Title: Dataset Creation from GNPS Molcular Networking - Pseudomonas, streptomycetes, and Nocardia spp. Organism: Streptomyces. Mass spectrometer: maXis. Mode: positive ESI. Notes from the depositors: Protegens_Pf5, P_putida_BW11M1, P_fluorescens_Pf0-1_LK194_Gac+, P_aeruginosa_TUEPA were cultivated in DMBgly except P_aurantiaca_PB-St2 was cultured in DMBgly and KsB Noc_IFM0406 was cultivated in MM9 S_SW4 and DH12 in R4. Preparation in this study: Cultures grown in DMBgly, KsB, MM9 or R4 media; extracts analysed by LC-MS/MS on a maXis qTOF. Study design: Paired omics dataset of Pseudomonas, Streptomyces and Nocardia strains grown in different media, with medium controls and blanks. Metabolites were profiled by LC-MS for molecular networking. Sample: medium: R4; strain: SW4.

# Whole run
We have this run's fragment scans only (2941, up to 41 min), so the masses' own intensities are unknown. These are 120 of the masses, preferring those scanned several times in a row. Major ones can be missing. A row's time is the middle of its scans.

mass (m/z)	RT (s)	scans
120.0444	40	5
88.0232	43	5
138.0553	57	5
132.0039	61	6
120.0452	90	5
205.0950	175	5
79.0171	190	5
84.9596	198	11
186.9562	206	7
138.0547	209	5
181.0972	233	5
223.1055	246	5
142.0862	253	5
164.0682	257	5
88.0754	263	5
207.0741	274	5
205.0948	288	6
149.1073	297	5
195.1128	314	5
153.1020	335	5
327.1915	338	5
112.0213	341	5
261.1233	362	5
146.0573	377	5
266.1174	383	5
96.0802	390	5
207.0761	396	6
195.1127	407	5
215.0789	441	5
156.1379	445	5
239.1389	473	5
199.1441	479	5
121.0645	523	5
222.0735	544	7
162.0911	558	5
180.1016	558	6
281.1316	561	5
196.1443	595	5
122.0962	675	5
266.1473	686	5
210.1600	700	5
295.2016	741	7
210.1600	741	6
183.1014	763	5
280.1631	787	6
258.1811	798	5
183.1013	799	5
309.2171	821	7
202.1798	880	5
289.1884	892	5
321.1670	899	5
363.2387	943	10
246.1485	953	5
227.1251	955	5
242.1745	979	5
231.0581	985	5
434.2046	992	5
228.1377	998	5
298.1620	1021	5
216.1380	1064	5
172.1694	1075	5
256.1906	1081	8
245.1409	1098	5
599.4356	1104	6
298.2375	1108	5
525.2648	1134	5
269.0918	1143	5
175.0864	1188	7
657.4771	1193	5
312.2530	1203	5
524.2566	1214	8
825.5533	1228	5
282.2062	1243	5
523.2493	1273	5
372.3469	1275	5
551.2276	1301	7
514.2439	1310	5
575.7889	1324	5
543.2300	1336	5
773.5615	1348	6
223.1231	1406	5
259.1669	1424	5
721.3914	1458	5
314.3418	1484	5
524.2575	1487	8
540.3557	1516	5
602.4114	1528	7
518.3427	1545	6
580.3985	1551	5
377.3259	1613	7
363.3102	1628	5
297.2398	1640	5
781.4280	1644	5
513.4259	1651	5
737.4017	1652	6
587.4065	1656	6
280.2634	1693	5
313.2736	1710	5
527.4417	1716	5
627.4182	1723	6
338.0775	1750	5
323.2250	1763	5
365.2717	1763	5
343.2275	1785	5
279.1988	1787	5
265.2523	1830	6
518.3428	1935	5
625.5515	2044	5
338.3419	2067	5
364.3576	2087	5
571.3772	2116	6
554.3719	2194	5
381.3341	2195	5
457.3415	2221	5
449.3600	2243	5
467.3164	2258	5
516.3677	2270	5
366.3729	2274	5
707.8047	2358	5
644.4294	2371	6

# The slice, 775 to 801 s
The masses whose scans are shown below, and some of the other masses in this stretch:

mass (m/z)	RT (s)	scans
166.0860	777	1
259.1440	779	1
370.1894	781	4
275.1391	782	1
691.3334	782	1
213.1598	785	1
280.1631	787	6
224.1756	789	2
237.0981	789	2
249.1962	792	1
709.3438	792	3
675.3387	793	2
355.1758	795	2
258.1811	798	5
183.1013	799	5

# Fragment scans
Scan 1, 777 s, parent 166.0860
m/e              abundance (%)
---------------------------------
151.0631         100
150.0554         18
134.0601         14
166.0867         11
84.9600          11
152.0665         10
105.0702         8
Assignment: [M+H]+ of C9H11NO2, probably 4-(Dimethylamino)benzoic acid, CN(C)c1ccc(C(=O)O)cc1.
Ranked candidates for C9H11NO2 [M+H]+: 78% 4-(Dimethylamino)benzoic acid, CN(C)c1ccc(C(=O)O)cc1; 22% none of these
Annotated peaks: 166.0867: C9H12NO2+ (precursor); 151.0631: C8H9NO2+•; 150.0554: C8H8NO2+; 134.0601: C8H8NO+; 105.0702: C8H9+

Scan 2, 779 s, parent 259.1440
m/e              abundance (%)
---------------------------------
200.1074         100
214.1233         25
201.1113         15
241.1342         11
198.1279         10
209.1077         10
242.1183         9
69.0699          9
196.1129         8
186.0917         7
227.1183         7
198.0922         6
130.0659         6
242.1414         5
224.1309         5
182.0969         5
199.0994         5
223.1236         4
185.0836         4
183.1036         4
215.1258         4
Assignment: Likely formula C15H18N2O2 ([M+H]+, ion C15H19N2O2+).
Annotated peaks: 242.1183: C15H16NO2+; 241.1342: C15H17N2O+; 227.1183: C14H15N2O+; 223.1236: C15H15N2+; 214.1233: C14H16NO+; 209.1077: C14H13N2+; 200.1074: C13H14NO+; 198.1279: C14H16N+; 198.0922: C13H12NO+; 196.1129: C14H14N+; 186.0917: C12H12NO+; 182.0969: C13H12N+; 130.0659: C9H8N+; 69.0699: C5H9+

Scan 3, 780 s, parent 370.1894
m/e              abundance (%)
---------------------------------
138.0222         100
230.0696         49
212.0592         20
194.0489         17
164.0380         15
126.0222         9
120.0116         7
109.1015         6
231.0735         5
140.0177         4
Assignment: By mass alone: 109.1015 C8H13+. Ranked ion formulas (unconfirmed): C15H32NO7S+ 0.26.

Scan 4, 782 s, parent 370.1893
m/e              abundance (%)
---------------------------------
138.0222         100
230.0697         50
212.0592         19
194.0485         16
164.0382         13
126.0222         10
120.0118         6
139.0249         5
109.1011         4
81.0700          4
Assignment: Ranked ion formulas (unconfirmed): C15H32NO7S+ 0.34.

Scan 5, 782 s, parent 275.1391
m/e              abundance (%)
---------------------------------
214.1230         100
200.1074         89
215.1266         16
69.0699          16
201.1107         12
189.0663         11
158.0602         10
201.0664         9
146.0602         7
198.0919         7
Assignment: Likely formula C15H18N2O3 ([M+H]+, ion C15H19N2O3+).
Ranked candidates for C15H18N2O3 [M+H]+: 38% C=CCn1c(C)c(CC(=O)NO)c2cc(OC)ccc21; 62% none of these
Annotated peaks: 214.1230: C14H16NO+; 201.0664: C11H9N2O2+; 200.1074: C13H14NO+; 198.0919: C13H12NO+; 189.0663: C10H9N2O2+; 158.0602: C10H8NO+; 146.0602: C9H8NO+; 69.0699: C5H9+

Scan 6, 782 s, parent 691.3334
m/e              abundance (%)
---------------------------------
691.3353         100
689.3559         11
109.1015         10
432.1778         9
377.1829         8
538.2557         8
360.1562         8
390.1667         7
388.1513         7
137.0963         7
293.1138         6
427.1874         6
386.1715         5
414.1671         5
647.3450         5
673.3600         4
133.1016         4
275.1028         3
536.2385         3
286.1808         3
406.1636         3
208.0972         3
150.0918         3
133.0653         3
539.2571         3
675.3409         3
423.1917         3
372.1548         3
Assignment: Neutral losses: CO2 to 647.3450. By mass alone: 150.0918 C9H12NO+, 137.0963 C9H13O+, 133.1016 C10H13+, 109.1015 C8H13+.

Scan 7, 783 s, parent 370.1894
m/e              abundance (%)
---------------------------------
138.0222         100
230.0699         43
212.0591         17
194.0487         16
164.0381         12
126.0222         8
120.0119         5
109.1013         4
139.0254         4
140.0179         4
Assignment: Ranked ion formulas (unconfirmed): C15H32NO7S+ 0.66. If C15H32NO7S+: peaks explained: 230.0699 C6H16NO6S+, 212.0591 C6H14NO5S+, 194.0487 C6H12NO4S+, 164.0381 C5H10NO3S+, 109.1013 C8H13+.

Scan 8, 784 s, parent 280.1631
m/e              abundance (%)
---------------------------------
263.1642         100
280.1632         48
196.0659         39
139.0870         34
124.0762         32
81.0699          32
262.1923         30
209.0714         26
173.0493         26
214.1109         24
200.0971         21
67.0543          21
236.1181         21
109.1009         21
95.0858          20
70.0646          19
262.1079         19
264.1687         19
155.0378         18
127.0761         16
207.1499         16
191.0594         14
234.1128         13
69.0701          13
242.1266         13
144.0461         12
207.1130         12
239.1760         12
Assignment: By mass alone: 139.0870 C7H11N2O+, 127.0761 C7H11O2+, 124.0762 C7H10NO+, 109.1009 C8H13+, 95.0858 C7H11+, 81.0699 C6H9+, 69.0701 C5H9+, 67.0543 C5H7+.

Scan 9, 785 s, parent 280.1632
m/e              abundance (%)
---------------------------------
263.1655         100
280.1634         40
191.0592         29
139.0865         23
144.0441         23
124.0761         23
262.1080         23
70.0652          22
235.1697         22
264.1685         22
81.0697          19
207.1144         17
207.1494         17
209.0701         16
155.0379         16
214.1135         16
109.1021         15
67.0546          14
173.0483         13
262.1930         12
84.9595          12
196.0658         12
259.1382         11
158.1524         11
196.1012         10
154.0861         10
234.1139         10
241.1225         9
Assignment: By mass alone: 154.0861 C8H12NO2+, 139.0865 C7H11N2O+, 124.0761 C7H10NO+, 81.0697 C6H9+, 70.0652 C4H8N+, 67.0546 C5H7+. Often a marker: 70.0652 (proline immonium); isomers are possible.

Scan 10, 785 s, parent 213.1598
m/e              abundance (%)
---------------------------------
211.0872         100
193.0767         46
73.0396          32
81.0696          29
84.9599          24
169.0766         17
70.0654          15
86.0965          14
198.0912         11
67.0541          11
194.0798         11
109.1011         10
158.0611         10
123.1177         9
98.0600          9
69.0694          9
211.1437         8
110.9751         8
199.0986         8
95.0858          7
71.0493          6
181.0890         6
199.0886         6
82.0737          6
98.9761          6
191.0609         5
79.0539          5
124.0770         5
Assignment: Best ion formula, uncertain: C11H21N2O2+. Much of the strong signal is not assigned to this ion.

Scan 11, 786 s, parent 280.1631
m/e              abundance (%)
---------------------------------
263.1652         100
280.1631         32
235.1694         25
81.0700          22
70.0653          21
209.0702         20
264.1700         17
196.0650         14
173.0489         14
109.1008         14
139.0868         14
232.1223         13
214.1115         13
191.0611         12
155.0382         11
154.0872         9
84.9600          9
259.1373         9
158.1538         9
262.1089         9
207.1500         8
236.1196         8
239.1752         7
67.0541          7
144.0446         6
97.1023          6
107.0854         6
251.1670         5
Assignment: By mass alone: 139.0868 C7H11N2O+, 109.1008 C8H13+, 107.0854 C8H11+, 81.0700 C6H9+, 70.0653 C4H8N+, 67.0541 C5H7+. Often a marker: 70.0653 (proline immonium); isomers are possible.

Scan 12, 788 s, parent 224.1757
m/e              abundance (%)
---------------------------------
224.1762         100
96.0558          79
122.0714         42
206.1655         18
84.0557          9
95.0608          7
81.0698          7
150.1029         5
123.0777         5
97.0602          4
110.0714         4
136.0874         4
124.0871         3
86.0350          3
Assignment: Likely formula C12H21N3O ([M+H]+, ion C12H22N3O+).
Annotated peaks: 224.1762: C12H22N3O+ (precursor); 206.1655: C12H20N3+; 150.1029: C8H12N3+; 136.0874: C7H10N3+; 124.0871: C6H10N3+; 122.0714: C6H8N3+; 110.0714: C5H8N3+; 96.0558: C4H6N3+; 95.0608: C5H7N2+; 84.0557: C3H6N3+; 81.0698: C6H9+

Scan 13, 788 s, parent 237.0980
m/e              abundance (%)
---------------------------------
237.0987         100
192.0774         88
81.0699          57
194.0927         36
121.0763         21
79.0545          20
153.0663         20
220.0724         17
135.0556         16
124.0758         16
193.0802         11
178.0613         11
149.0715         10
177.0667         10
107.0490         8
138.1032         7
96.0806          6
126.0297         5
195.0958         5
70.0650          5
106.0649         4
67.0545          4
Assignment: Likely formula C10H12N4O3 ([M+H]+, ion C10H13N4O3+).
Annotated peaks: 237.0987: C10H13N4O3+ (precursor); 220.0724: C10H10N3O3+; 194.0927: C9H12N3O2+; 192.0774: C9H10N3O2+; 178.0613: C8H8N3O2+; 177.0667: C9H9N2O2+; 153.0663: C7H9N2O2+; 149.0715: C8H9N2O+; 138.1032: C7H12N3+; 135.0556: C7H7N2O+; 126.0297: C4H4N3O2+; 124.0758: C7H10NO+; 121.0763: C7H9N2+; 107.0490: C7H7O+; 106.0649: C7H8N+; 96.0806: C6H10N+; 81.0699: C6H9+; 79.0545: C6H7+; 70.0650: C4H8N+; 67.0545: C5H7+

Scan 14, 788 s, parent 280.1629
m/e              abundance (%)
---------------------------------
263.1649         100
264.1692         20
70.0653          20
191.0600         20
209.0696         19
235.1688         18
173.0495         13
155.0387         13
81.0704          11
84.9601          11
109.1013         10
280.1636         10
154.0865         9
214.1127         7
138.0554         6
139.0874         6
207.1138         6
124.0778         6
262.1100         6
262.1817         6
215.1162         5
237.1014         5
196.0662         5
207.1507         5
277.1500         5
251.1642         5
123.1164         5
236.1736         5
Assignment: By mass alone: 154.0865 C8H12NO2+, 109.1013 C8H13+, 81.0704 C6H9+, 70.0653 C4H8N+. Often a marker: 70.0653 (proline immonium); isomers are possible.

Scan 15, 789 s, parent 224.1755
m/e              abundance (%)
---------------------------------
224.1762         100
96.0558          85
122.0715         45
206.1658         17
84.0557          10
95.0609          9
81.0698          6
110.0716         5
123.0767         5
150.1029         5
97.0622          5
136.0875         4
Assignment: Likely formula C12H21N3O ([M+H]+, ion C12H22N3O+).
Annotated peaks: 224.1762: C12H22N3O+ (precursor); 206.1658: C12H20N3+; 150.1029: C8H12N3+; 136.0875: C7H10N3+; 122.0715: C6H8N3+; 110.0716: C5H8N3+; 96.0558: C4H6N3+; 95.0609: C5H7N2+; 84.0557: C3H6N3+; 81.0698: C6H9+

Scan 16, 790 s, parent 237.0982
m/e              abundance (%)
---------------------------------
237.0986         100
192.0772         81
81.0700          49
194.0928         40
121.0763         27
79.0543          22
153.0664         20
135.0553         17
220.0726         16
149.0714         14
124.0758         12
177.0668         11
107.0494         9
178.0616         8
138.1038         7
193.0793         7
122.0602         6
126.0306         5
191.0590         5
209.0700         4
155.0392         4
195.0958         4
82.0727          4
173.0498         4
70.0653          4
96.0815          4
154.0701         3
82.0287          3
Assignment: Likely formula C10H12N4O3 ([M+H]+, ion C10H13N4O3+).
Annotated peaks: 237.0986: C10H13N4O3+ (precursor); 220.0726: C10H10N3O3+; 194.0928: C9H12N3O2+; 192.0772: C9H10N3O2+; 178.0616: C8H8N3O2+; 177.0668: C9H9N2O2+; 153.0664: C7H9N2O2+; 149.0714: C8H9N2O+; 135.0553: C7H7N2O+; 126.0306: C4H4N3O2+; 124.0758: C7H10NO+; 122.0602: C7H8NO+; 121.0763: C7H9N2+; 107.0494: C7H7O+; 96.0815: C6H10N+; 82.0287: C4H4NO+; 81.0700: C6H9+; 79.0543: C6H7+; 70.0653: C4H8N+

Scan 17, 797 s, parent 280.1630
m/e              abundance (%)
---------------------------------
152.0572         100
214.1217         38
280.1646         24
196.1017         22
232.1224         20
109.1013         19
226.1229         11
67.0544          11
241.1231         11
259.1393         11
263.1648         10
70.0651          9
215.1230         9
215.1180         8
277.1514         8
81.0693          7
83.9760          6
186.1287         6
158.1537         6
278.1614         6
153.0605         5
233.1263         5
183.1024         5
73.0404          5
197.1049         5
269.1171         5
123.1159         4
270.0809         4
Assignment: By mass alone: 109.1013 C8H13+, 70.0651 C4H8N+, 67.0544 C5H7+.

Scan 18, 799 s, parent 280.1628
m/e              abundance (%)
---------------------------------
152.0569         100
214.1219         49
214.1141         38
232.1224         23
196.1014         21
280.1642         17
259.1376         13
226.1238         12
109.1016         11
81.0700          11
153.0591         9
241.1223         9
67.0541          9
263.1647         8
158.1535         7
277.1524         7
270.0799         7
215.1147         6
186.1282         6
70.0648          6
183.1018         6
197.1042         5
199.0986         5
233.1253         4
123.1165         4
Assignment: By mass alone: 109.1016 C8H13+, 81.0700 C6H9+, 70.0648 C4H8N+, 67.0541 C5H7+.

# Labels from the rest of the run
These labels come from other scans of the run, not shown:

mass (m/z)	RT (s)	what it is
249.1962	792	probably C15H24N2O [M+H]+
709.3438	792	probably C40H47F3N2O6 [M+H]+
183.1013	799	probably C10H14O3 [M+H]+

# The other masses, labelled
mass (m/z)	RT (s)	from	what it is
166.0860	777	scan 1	likely 4-(Dimethylamino)benzoic acid, C9H11NO2 [M+H]+
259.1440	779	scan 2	probably C15H18N2O2 [M+H]+
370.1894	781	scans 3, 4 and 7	unlabelled
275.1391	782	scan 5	probably C15H18N2O3 [M+H]+
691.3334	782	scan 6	unlabelled
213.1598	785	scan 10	tentatively C11H21N2O2+ (the spectrum may be mixed)
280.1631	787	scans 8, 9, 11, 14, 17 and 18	unlabelled
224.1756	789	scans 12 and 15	probably C12H21N3O [M+H]+
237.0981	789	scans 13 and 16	probably C10H12N4O3 [M+H]+
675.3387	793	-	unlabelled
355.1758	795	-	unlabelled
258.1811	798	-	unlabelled